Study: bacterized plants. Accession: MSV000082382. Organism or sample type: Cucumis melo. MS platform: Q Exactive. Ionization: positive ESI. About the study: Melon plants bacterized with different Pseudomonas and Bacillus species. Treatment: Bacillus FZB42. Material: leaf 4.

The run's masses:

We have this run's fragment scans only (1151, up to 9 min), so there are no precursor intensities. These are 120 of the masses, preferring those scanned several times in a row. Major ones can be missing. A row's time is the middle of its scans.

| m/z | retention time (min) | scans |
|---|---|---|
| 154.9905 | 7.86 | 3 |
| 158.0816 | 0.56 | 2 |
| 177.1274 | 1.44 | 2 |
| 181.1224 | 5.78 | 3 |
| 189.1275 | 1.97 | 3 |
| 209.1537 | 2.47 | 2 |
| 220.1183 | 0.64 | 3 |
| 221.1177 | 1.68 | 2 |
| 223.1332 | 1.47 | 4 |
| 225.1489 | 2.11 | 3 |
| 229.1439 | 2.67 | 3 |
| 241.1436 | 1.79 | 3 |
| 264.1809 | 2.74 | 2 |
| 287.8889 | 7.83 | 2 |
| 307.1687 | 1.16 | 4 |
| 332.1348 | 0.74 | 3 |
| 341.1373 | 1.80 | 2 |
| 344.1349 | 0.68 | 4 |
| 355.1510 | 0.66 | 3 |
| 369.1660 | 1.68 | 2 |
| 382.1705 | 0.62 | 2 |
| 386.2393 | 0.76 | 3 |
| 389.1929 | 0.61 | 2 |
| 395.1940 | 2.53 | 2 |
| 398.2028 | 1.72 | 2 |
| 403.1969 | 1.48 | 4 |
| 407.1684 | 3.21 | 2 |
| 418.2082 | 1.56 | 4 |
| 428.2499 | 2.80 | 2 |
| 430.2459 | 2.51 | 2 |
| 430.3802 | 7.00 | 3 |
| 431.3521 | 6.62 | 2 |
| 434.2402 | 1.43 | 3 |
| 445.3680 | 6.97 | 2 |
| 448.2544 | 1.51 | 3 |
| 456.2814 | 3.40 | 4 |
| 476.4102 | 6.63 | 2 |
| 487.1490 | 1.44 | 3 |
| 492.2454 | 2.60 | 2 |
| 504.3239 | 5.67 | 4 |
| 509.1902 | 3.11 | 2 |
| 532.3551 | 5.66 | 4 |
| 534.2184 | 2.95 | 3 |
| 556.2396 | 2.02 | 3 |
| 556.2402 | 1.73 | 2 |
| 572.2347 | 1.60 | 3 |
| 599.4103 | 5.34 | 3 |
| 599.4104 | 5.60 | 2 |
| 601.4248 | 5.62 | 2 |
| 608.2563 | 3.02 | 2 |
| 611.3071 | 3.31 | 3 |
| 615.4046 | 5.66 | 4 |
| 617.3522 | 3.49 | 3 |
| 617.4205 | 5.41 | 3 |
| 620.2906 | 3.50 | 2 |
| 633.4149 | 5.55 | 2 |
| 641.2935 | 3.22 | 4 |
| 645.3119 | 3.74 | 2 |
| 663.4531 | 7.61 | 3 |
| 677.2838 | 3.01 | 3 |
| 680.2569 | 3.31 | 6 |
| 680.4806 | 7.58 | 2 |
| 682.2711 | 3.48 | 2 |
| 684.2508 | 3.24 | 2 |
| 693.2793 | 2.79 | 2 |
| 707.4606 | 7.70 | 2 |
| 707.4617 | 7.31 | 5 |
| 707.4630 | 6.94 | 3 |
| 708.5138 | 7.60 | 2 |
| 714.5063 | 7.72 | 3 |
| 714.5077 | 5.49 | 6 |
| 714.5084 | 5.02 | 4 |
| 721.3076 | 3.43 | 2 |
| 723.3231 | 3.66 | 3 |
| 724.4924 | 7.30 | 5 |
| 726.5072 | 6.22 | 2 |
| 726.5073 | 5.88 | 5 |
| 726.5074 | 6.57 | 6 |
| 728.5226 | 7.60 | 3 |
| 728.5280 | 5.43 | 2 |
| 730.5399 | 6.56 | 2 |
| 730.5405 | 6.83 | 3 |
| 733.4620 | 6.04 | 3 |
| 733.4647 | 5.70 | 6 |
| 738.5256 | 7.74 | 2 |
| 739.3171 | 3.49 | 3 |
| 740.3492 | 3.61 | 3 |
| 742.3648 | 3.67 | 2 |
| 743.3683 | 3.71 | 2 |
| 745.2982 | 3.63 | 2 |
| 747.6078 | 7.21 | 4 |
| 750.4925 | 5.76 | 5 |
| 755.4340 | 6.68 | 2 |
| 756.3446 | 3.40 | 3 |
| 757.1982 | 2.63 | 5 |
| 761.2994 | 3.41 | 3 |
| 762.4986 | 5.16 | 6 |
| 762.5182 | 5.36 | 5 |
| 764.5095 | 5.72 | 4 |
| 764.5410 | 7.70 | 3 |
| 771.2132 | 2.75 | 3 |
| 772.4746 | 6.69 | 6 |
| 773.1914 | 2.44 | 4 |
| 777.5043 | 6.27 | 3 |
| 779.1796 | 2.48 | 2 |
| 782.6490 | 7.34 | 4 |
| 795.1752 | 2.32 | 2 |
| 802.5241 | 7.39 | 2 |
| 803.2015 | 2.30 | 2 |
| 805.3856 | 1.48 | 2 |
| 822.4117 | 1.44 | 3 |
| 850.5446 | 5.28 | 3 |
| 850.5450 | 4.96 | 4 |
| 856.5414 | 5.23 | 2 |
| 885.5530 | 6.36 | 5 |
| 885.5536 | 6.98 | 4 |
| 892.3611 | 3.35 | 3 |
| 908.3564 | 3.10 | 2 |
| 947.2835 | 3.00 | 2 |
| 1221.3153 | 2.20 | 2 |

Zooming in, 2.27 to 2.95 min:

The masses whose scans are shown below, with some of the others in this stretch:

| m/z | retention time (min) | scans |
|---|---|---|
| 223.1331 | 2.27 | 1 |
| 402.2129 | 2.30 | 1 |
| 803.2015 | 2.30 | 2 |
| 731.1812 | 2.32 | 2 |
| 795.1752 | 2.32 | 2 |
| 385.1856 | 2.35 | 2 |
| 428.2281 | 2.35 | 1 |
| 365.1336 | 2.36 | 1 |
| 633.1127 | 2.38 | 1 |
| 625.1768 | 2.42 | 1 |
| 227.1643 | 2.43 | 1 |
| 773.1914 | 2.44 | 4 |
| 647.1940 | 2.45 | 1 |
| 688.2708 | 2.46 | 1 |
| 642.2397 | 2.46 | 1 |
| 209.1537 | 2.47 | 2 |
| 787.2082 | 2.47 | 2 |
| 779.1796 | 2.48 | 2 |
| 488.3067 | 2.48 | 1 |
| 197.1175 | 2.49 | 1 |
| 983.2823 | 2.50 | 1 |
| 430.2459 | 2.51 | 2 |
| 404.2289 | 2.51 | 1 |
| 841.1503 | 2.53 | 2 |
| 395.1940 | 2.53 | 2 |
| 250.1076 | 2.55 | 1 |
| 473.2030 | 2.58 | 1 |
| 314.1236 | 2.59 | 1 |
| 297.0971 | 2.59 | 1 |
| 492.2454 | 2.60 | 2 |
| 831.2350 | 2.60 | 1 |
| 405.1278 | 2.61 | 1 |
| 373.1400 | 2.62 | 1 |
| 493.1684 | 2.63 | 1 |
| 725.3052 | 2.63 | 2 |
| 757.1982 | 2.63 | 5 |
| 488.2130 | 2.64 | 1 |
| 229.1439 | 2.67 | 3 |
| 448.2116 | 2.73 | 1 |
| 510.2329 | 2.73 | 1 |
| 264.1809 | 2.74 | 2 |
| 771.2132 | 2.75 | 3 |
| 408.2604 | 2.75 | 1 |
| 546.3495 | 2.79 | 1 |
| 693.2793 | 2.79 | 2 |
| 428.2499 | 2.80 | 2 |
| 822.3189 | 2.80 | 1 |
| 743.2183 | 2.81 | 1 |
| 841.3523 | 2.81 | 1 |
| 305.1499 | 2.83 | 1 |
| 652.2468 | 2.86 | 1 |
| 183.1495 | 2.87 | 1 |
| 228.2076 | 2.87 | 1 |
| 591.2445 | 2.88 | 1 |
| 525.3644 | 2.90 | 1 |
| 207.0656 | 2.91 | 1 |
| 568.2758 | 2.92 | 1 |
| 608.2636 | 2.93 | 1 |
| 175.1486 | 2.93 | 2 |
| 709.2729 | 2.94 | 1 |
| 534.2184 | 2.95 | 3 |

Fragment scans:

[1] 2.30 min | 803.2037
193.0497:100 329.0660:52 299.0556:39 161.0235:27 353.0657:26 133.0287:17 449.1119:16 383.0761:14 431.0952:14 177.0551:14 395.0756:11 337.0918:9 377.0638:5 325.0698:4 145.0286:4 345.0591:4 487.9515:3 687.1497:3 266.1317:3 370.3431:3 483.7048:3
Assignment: C37H39O20+; most likely C37H38O20 as [M+H]+. No structure assigned.
Peak assignments: 449.1119: C14H25O16+; 431.0952: C21H19O10+; 395.0756: C21H15O8+; 383.0761: C20H15O8+; 377.0638: C21H13O7+; 353.0657: C19H13O7+; 337.0918: C16H17O8+; 329.0660: C17H13O7+; 325.0698: C18H13O6+; 299.0556: C16H11O6+; 193.0497: C10H9O4+; 177.0551: C10H9O3+; 161.0235: C9H5O3+; 145.0286: C9H5O2+; 133.0287: C8H5O2+

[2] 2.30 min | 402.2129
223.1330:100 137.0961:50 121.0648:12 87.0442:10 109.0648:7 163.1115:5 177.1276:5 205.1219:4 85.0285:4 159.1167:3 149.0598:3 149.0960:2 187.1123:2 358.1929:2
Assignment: Best ion formula, uncertain: C19H32NO8+. Another ion of the same compound would help confirm this.
Peak assignments: 223.1330: C13H19O3+; 177.1276: C12H17O+; 163.1115: C11H15O+; 137.0961: C9H13O+; 121.0648: C8H9O+; 109.0648: C7H9O+; 87.0442: C4H7O2+

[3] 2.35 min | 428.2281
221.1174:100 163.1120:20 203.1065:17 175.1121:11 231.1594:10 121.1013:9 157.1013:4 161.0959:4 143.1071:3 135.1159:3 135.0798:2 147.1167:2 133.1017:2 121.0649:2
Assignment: Best ion formula, uncertain: C19H35NNaO8+. Another ion of the same compound would help confirm this.
Peak assignments: 231.1594: C12H23O4+; 221.1174: C13H17O3+; 203.1065: C13H15O2+; 175.1121: C12H15O+; 163.1120: C11H15O+; 121.1013: C9H13+

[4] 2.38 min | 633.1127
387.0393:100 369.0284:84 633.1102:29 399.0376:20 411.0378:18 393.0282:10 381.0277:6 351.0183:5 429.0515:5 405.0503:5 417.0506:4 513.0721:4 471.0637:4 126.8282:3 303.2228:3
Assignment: Ranked ion formulas (unconfirmed): C19H30NaO22+ 0.23.

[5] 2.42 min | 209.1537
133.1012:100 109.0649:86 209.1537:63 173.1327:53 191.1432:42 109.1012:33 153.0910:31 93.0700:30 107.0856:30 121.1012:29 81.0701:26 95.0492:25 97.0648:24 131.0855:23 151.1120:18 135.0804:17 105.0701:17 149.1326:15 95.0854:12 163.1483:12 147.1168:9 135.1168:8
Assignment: Composition C13H21O2+; not identified further.
Peak assignments: 209.1537: C13H21O2+ (precursor); 191.1432: C13H19O+; 173.1327: C13H17+; 163.1483: C12H19+; 153.0910: C9H13O2+; 151.1120: C10H15O+; 149.1326: C11H17+; 147.1168: C11H15+; 135.1168: C10H15+; 135.0804: C9H11O+; 133.1012: C10H13+; 131.0855: C10H11+; 121.1012: C9H13+; 109.1012: C8H13+; 109.0649: C7H9O+; 107.0856: C8H11+; 105.0701: C8H9+; 97.0648: C6H9O+; 95.0854: C7H11+; 95.0492: C6H7O+; 93.0700: C7H9+; 81.0701: C6H9+

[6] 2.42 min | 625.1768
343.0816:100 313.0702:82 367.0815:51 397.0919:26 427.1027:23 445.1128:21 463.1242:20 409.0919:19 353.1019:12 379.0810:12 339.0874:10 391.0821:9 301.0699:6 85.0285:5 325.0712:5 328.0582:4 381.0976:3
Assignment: Composition C28H33O16+; not identified further. Class: Flavonoids.
Peak assignments: 463.1242: C22H23O11+; 445.1128: C22H21O10+; 427.1027: C22H19O9+; 397.0919: C21H17O8+; 367.0815: C20H15O7+; 353.1019: C20H17O6+; 343.0816: C18H15O7+; 339.0874: C19H15O6+; 325.0712: C18H13O6+; 313.0702: C17H13O6+; 301.0699: C16H13O6+; 85.0285: C4H5O2+

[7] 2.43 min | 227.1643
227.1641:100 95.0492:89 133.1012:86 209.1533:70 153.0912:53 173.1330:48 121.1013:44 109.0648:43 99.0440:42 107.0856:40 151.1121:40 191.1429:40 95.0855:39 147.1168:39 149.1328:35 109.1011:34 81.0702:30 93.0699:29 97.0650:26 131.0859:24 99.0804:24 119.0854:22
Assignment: Composition C13H23O3+; not identified further.
Peak assignments: 227.1641: C13H23O3+ (precursor); 209.1533: C13H21O2+; 191.1429: C13H19O+; 173.1330: C13H17+; 153.0912: C9H13O2+; 151.1121: C10H15O+; 149.1328: C11H17+; 147.1168: C11H15+; 133.1012: C10H13+; 131.0859: C10H11+; 121.1013: C9H13+; 119.0854: C9H11+; 109.1011: C8H13+; 109.0648: C7H9O+; 107.0856: C8H11+; 99.0804: C6H11O+; 99.0440: C5H7O2+; 97.0650: C6H9O+; 95.0855: C7H11+; 95.0492: C6H7O+; 93.0699: C7H9+; 81.0702: C6H9+

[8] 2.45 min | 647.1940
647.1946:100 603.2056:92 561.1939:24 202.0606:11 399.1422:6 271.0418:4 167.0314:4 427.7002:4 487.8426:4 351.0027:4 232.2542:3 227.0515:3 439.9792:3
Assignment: C29H36NaO15+; most likely C29H36O15 as [M+Na]+. No structure assigned.
Peak assignments: 647.1946: C29H36NaO15+ (precursor); 603.2056: C28H36NaO13+; 561.1939: C26H34NaO12+; 271.0418: C9H12NaO8+; 202.0606: C10H11NaO3+•; 167.0314: C6H8NaO4+
Candidates for C29H36O15 [M+Na]+, with the chance of each: COc1cc(C=CCO)ccc1OC(CO)C(O)c1ccc(OC2OC(COC(=O)CC(=O)O)C(O)C(O)C2O)c(OC)c1 (in silico): 0.15; none of these: 0.85

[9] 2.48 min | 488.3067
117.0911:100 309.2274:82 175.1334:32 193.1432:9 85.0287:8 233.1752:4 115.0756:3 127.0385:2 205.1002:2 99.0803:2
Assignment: C21H46NO11+; most likely C21H42O11 as [M+NH4]+. No structure assigned.
Peak assignments: 309.2274: C15H33O6+; 193.1432: C9H21O4+; 175.1334: C9H19O3+; 117.0911: C6H13O2+; 85.0287: C4H5O2+
Candidates for C21H42O11 [M+NH4]+, with the chance of each: CC(O)COC(C)COC(C)COC(C)COC(C)COC1OC(CO)C(O)C(O)C1O (in silico): 0.07; CC(CO)OCC(C)OCC(C)OCC(C)OCC(C)OC1OC(CO)C(O)C(O)C1O (in silico): 0.06; none of these: 0.87

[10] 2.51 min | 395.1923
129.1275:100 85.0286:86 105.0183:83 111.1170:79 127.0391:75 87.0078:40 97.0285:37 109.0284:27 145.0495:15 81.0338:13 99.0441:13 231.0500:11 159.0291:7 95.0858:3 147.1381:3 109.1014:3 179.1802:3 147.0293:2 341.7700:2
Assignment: C17H31O10+; most likely C17H30O10 as [M+H]+. No structure assigned.
Peak assignments: 159.0291: C6H7O5+; 145.0495: C6H9O4+; 129.1275: C8H17O+; 127.0391: C6H7O3+; 111.1170: C8H15+; 109.0284: C6H5O2+; 105.0183: C3H5O4+; 99.0441: C5H7O2+; 97.0285: C5H5O2+; 87.0078: C3H3O3+; 85.0286: C4H5O2+; 81.0338: C5H5O+

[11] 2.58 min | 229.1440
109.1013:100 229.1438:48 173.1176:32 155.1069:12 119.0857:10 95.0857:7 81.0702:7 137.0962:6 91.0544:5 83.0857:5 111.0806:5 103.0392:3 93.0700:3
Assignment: C12H21O4+; most likely C12H20O4 as [M+H]+. No structure assigned.
Peak assignments: 229.1438: C12H21O4+ (precursor); 173.1176: C9H17O3+; 155.1069: C9H15O2+; 137.0962: C9H13O+; 119.0857: C9H11+; 111.0806: C7H11O+; 109.1013: C8H13+; 95.0857: C7H11+; 91.0544: C7H7+; 83.0857: C6H11+; 81.0702: C6H9+

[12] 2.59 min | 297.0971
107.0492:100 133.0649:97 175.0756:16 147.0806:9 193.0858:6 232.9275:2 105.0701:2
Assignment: C14H17O7+; most likely C14H16O7 as [M+H]+. No structure assigned.
Peak assignments: 193.0858: C11H13O3+; 175.0756: C11H11O2+; 147.0806: C10H11O+; 133.0649: C9H9O+; 107.0492: C7H7O+
Candidates for C14H16O7 [M+H]+, with the chance of each: O=C(O)CC(=O)OC(CCc1ccc(O)cc1)CC(=O)O (in silico): 0.21; none of these: 0.79

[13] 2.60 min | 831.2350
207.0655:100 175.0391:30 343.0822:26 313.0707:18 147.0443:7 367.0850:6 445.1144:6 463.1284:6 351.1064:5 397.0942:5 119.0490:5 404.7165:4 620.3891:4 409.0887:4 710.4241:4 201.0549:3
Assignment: C39H43O20+; most likely C39H42O20 as [M+H]+. No structure assigned. Class: Flavonoids.
Peak assignments: 463.1284: C15H27O16+; 445.1144: C22H21O10+; 397.0942: C21H17O8+; 351.1064: C17H19O8+; 343.0822: C18H15O7+; 313.0707: C17H13O6+; 207.0655: C11H11O4+; 175.0391: C10H7O3+; 147.0443: C9H7O2+; 119.0490: C8H7O+
Candidates for C39H42O20 [M+H]+, with the chance of each: 7-O-(6-sinapoylglucosyl)isoscoparin, COc1cc(-c2cc(=O)c3c(O)c(C4OC(CO)C(O)C(O)C4O)c(OC4OC(COC(=O)C=Cc5cc(OC)c(O)c(OC)c5)C(O)C(O)C4O)cc3o2)ccc1O: 0.22; COc1cc(-c2cc(=O)c3c(O)c(C4OC(CO)C(O)C(O)C4OC4OC(COC(=O)C=Cc5cc(OC)c(O)c(OC)c5)C(O)C(O)C4O)c(O)cc3o2)ccc1O (in silico): 0.12; none of these: 0.66

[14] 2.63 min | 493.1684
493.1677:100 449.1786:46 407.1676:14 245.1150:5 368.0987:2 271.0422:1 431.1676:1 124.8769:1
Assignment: C22H30NaO11+; most likely C22H30O11 as [M+Na]+. No structure assigned.
Peak assignments: 493.1677: C22H30NaO11+ (precursor); 449.1786: C21H30NaO9+; 407.1676: C19H28NaO8+; 245.1150: C13H18NaO3+

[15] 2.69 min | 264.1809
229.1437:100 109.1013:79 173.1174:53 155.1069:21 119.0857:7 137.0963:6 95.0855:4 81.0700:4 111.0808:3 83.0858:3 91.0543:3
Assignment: Tentatively the lipid MG 9:1;O (C12H22O5, [M+NH4]+).
Peak assignments: 229.1437: C12H21O4+; 173.1174: C9H17O3+; 155.1069: C9H15O2+; 137.0963: C9H13O+; 119.0857: C9H11+; 109.1013: C8H13+; 95.0855: C7H11+

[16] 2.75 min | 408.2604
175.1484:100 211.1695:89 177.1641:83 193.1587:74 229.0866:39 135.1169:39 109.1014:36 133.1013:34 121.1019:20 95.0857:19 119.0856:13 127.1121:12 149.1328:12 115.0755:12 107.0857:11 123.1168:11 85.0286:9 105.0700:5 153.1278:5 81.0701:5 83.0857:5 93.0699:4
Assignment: C19H38NO8+; most likely C19H34O8 as [M+NH4]+. No structure assigned.
Peak assignments: 211.1695: C13H23O2+; 193.1587: C13H21O+; 177.1641: C13H21+; 175.1484: C13H19+; 153.1278: C10H17O+; 149.1328: C11H17+; 135.1169: C10H15+; 133.1013: C10H13+; 127.1121: C8H15O+; 123.1168: C9H15+; 121.1019: C9H13+; 119.0856: C9H11+; 115.0755: C6H11O2+; 109.1014: C8H13+; 107.0857: C8H11+; 105.0700: C8H9+; 95.0857: C7H11+; 85.0286: C4H5O2+; 83.0857: C6H11+; 81.0701: C6H9+

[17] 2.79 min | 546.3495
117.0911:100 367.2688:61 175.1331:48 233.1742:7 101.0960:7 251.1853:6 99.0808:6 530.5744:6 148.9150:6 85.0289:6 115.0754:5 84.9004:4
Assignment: C24H52NO12+; most likely C24H48O12 as [M+NH4]+. No structure assigned.
Peak assignments: 367.2688: C18H39O7+; 251.1853: C12H27O5+; 233.1742: C12H25O4+; 175.1331: C9H19O3+; 117.0911: C6H13O2+; 115.0754: C6H11O2+; 101.0960: C6H13O+; 99.0808: C6H11O+; 85.0289: C4H5O2+
Candidates for C24H48O12 [M+NH4]+, with the chance of each: CC(CO)OCC(C)OCC(C)OCC(C)OCC(C)OCC(C)OC1OC(CO)C(O)C(O)C1O (in silico): 0.08; CC(O)COC(C)COC(C)COC(C)COC(C)COC(C)COC1OC(CO)C(O)C(O)C1O (in silico): 0.08; none of these: 0.84

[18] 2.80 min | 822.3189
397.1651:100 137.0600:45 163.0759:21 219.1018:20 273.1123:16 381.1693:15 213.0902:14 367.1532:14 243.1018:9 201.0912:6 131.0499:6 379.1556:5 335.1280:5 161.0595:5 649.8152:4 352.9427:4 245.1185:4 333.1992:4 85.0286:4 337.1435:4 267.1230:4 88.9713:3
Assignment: C39H52NO18+; most likely C39H48O18 as [M+NH4]+. No structure assigned.
Peak assignments: 397.1651: C23H25O6+; 381.1693: C23H25O5+; 379.1556: C23H23O5+; 367.1532: C22H23O5+; 335.1280: C21H19O4+; 273.1123: C16H17O4+; 243.1018: C15H15O3+; 219.1018: C13H15O3+; 213.0902: C14H13O2+; 201.0912: C13H13O2+; 163.0759: C10H11O2+; 161.0595: C10H9O2+; 137.0600: C8H9O2+; 131.0499: C9H7O+

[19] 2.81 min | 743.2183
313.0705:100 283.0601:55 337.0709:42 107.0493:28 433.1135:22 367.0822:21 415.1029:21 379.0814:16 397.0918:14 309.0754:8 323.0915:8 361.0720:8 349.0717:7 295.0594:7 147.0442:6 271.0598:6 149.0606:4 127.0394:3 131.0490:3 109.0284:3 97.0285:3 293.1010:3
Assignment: C36H39O17+; most likely C36H38O17 as [M+H]+. No structure assigned. Class: Flavonoids.
Peak assignments: 433.1135: C21H21O10+; 415.1029: C21H19O9+; 397.0918: C21H17O8+; 379.0814: C21H15O7+; 367.0822: C20H15O7+; 361.0720: C21H13O6+; 349.0717: C20H13O6+; 337.0709: C19H13O6+; 323.0915: C19H15O5+; 313.0705: C17H13O6+; 309.0754: C18H13O5+; 295.0594: C17H11O5+; 283.0601: C16H11O5+; 271.0598: C15H11O5+; 147.0442: C9H7O2+; 107.0493: C7H7O+

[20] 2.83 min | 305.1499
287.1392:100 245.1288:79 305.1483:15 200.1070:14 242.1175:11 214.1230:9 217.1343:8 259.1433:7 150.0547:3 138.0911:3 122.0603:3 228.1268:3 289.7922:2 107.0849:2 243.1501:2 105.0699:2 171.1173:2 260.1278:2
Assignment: C16H21N2O4+; most likely C16H20N2O4 as [M+H]+. No structure assigned. Class: Pyrrolines.
Peak assignments: 305.1483: C16H21N2O4+ (precursor); 287.1392: C16H19N2O3+; 259.1433: C15H19N2O2+; 245.1288: C14H17N2O2+; 242.1175: C15H16NO2+; 217.1343: C13H17N2O+; 214.1230: C14H16NO+; 200.1070: C13H14NO+
Candidates for C16H20N2O4 [M+H]+, with the chance of each: CCC1=C(C=C2NC(=O)C(CCC(=O)O)=C2C)NC(=O)C1C: 0.15; CCC1C(=O)NC(C=C2NC(=O)C(CCC(=O)O)=C2C)=C1C: 0.14; none of these: 0.71

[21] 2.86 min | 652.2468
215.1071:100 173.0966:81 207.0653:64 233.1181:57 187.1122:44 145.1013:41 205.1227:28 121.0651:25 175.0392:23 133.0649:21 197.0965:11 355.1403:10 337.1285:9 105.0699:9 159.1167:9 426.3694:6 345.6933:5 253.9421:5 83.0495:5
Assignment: C27H42NO17+; most likely C27H38O17 as [M+NH4]+. No structure assigned.
Peak assignments: 355.1403: C17H23O8+; 337.1285: C17H21O7+; 233.1181: C14H17O3+; 215.1071: C14H15O2+; 207.0653: C11H11O4+; 205.1227: C13H17O2+; 197.0965: C14H13O+; 187.1122: C13H15O+; 175.0392: C10H7O3+; 173.0966: C12H13O+; 159.1167: C12H15+; 145.1013: C11H13+; 133.0649: C9H9O+; 121.0651: C8H9O+; 105.0699: C8H9+; 83.0495: C5H7O+

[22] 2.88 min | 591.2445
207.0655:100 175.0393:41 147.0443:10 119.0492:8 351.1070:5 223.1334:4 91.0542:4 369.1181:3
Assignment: Composition C30H39O12+; not identified further.
Peak assignments: 351.1070: C17H19O8+; 223.1334: C13H19O3+; 207.0655: C11H11O4+; 175.0393: C10H7O3+; 147.0443: C9H7O2+; 119.0492: C8H7O+

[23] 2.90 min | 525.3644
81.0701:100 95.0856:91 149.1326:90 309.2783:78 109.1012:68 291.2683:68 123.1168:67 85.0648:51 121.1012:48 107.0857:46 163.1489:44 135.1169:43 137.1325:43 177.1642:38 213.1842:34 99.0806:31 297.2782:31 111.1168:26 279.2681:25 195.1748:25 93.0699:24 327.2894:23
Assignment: Small ions: 163.1489 C12H19+, 149.1326 C11H17+, 137.1325 C10H17+, 135.1169 C10H15+, 123.1168 C9H15+, 121.1012 C9H13+, 111.1168 C8H15+, 109.1012 C8H13+, 107.0857 C8H11+, 99.0806 C6H11O+, 95.0856 C7H11+, 93.0699 C7H9+, 81.0701 C6H9+. Ranked ion formulas (unconfirmed): C27H49N4O6+ 0.18.

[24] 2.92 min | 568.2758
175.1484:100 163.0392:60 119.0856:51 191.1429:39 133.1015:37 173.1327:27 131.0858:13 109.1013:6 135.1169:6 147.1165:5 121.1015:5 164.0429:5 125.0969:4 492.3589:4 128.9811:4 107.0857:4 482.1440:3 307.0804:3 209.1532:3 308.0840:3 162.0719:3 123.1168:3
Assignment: C28H42NO11+; most likely C28H38O11 as [M+NH4]+. No structure assigned.
Peak assignments: 191.1429: C13H19O+; 175.1484: C13H19+; 173.1327: C13H17+; 163.0392: C9H7O3+; 147.1165: C11H15+; 135.1169: C10H15+; 133.1015: C10H13+; 131.0858: C10H11+; 125.0969: C8H13O+; 121.1015: C9H13+; 119.0856: C9H11+; 109.1013: C8H13+
Candidates for C28H38O11 [M+NH4]+, with the chance of each: CC(C=CC1(O)C(C)CC(=O)CC1(C)C)OC1OC(COC(=O)C=Cc2ccc(O)c(O)c2)C(O)C(O)C1O: 0.16; none of these: 0.84

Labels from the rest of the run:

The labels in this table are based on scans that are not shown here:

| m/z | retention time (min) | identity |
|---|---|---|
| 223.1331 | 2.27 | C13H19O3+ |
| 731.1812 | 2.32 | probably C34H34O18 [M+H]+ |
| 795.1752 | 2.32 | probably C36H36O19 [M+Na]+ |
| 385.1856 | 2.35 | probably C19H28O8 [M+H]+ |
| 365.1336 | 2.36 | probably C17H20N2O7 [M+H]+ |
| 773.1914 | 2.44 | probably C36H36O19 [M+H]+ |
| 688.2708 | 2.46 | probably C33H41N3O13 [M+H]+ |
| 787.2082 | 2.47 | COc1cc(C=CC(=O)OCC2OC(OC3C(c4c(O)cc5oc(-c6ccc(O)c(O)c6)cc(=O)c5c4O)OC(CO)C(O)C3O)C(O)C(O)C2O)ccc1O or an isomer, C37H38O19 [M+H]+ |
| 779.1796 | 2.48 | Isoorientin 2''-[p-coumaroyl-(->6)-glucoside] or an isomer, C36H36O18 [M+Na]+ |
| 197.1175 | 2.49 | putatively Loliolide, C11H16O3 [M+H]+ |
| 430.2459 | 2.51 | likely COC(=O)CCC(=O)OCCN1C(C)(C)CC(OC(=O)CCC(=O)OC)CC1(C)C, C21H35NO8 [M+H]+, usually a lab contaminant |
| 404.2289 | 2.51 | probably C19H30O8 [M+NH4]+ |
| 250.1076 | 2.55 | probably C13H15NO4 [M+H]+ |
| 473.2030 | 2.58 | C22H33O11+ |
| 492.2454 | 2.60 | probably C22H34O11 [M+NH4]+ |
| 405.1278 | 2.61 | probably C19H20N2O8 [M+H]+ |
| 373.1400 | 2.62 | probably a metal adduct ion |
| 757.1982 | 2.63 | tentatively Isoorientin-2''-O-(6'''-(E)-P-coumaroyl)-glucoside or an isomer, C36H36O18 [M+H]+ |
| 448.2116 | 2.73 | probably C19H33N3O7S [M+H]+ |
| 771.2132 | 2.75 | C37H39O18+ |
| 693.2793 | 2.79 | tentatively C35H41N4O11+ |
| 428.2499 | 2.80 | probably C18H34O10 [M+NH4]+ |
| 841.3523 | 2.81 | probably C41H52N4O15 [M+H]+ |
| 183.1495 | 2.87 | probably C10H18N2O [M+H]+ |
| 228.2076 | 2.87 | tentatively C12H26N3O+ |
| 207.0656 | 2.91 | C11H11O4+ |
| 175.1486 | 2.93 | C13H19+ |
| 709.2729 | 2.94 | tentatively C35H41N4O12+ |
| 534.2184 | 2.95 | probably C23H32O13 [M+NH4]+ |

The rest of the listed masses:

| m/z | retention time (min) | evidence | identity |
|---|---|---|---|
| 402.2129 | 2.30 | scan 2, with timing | probably [M+NH4]+ of the molecule that gives 385.1856 (C19H28O8) |
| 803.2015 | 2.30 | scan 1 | probably C37H38O20 [M+H]+ |
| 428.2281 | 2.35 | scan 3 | tentatively C19H35NNaO8+ |
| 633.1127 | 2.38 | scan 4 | not assigned |
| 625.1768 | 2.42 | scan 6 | C28H33O16+ |
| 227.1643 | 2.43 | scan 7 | C13H23O3+ |
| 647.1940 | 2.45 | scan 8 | probably C29H36O15 [M+Na]+ |
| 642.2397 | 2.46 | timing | probably [M+NH4]+ of the molecule that gives 647.1940 (C29H36O15) |
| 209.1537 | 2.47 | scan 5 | C13H21O2+ |
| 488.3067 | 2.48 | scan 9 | probably C21H42O11 [M+NH4]+ |
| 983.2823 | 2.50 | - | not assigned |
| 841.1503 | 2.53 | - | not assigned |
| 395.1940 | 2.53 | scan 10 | probably C17H30O10 [M+H]+ |
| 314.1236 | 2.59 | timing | probably [M+NH4]+ of the molecule that gives 297.0971 (C14H16O7) |
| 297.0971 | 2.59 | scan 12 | probably C14H16O7 [M+H]+ |
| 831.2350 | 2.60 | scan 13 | probably C39H42O20 [M+H]+ |
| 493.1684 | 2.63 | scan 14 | probably C22H30O11 [M+Na]+ |
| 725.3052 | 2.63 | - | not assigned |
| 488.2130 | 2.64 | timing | probably [M+NH4]+ of the molecule that gives 493.1684 (C22H30O11) |
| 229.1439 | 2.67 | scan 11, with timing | probably [M+H-H2O]+ of the molecule that gives 264.1809 (tentatively MG 9:1;O) |
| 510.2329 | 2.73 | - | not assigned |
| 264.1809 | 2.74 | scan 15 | tentatively MG 9:1;O, C12H22O5 [M+NH4]+ |
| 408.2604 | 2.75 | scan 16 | probably C19H34O8 [M+NH4]+ |
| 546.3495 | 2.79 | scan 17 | probably C24H48O12 [M+NH4]+ |
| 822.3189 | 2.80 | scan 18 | probably C39H48O18 [M+NH4]+ |
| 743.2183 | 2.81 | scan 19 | probably C36H38O17 [M+H]+ |
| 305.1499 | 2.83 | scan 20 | probably C16H20N2O4 [M+H]+ |
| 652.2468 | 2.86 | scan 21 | probably C27H38O17 [M+NH4]+ |
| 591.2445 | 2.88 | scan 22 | C30H39O12+ |
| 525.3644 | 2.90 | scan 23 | not assigned |
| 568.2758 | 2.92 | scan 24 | probably C28H38O11 [M+NH4]+ |
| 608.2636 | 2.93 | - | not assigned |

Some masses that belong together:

- At 2.35 min, 2 masses probably come from one molecule, C19H28O8: 385.1856 [M+H]+ and 402.2129 [M+NH4]+.
- At 2.45 min, 2 masses probably come from one molecule, C29H36O15: 647.1940 [M+Na]+ and 642.2397 [M+NH4]+.
- At 2.59 min, 2 masses probably come from one molecule, C14H16O7: 297.0971 [M+H]+ and 314.1236 [M+NH4]+.
- At 2.63 min, 2 masses probably come from one molecule, C22H30O11: 493.1684 [M+Na]+ and 488.2130 [M+NH4]+.
- At 2.74 min, 2 masses probably come from one molecule, tentatively MG 9:1;O (C12H22O5): 264.1809 [M+NH4]+ and 229.1439 [M+H-H2O]+.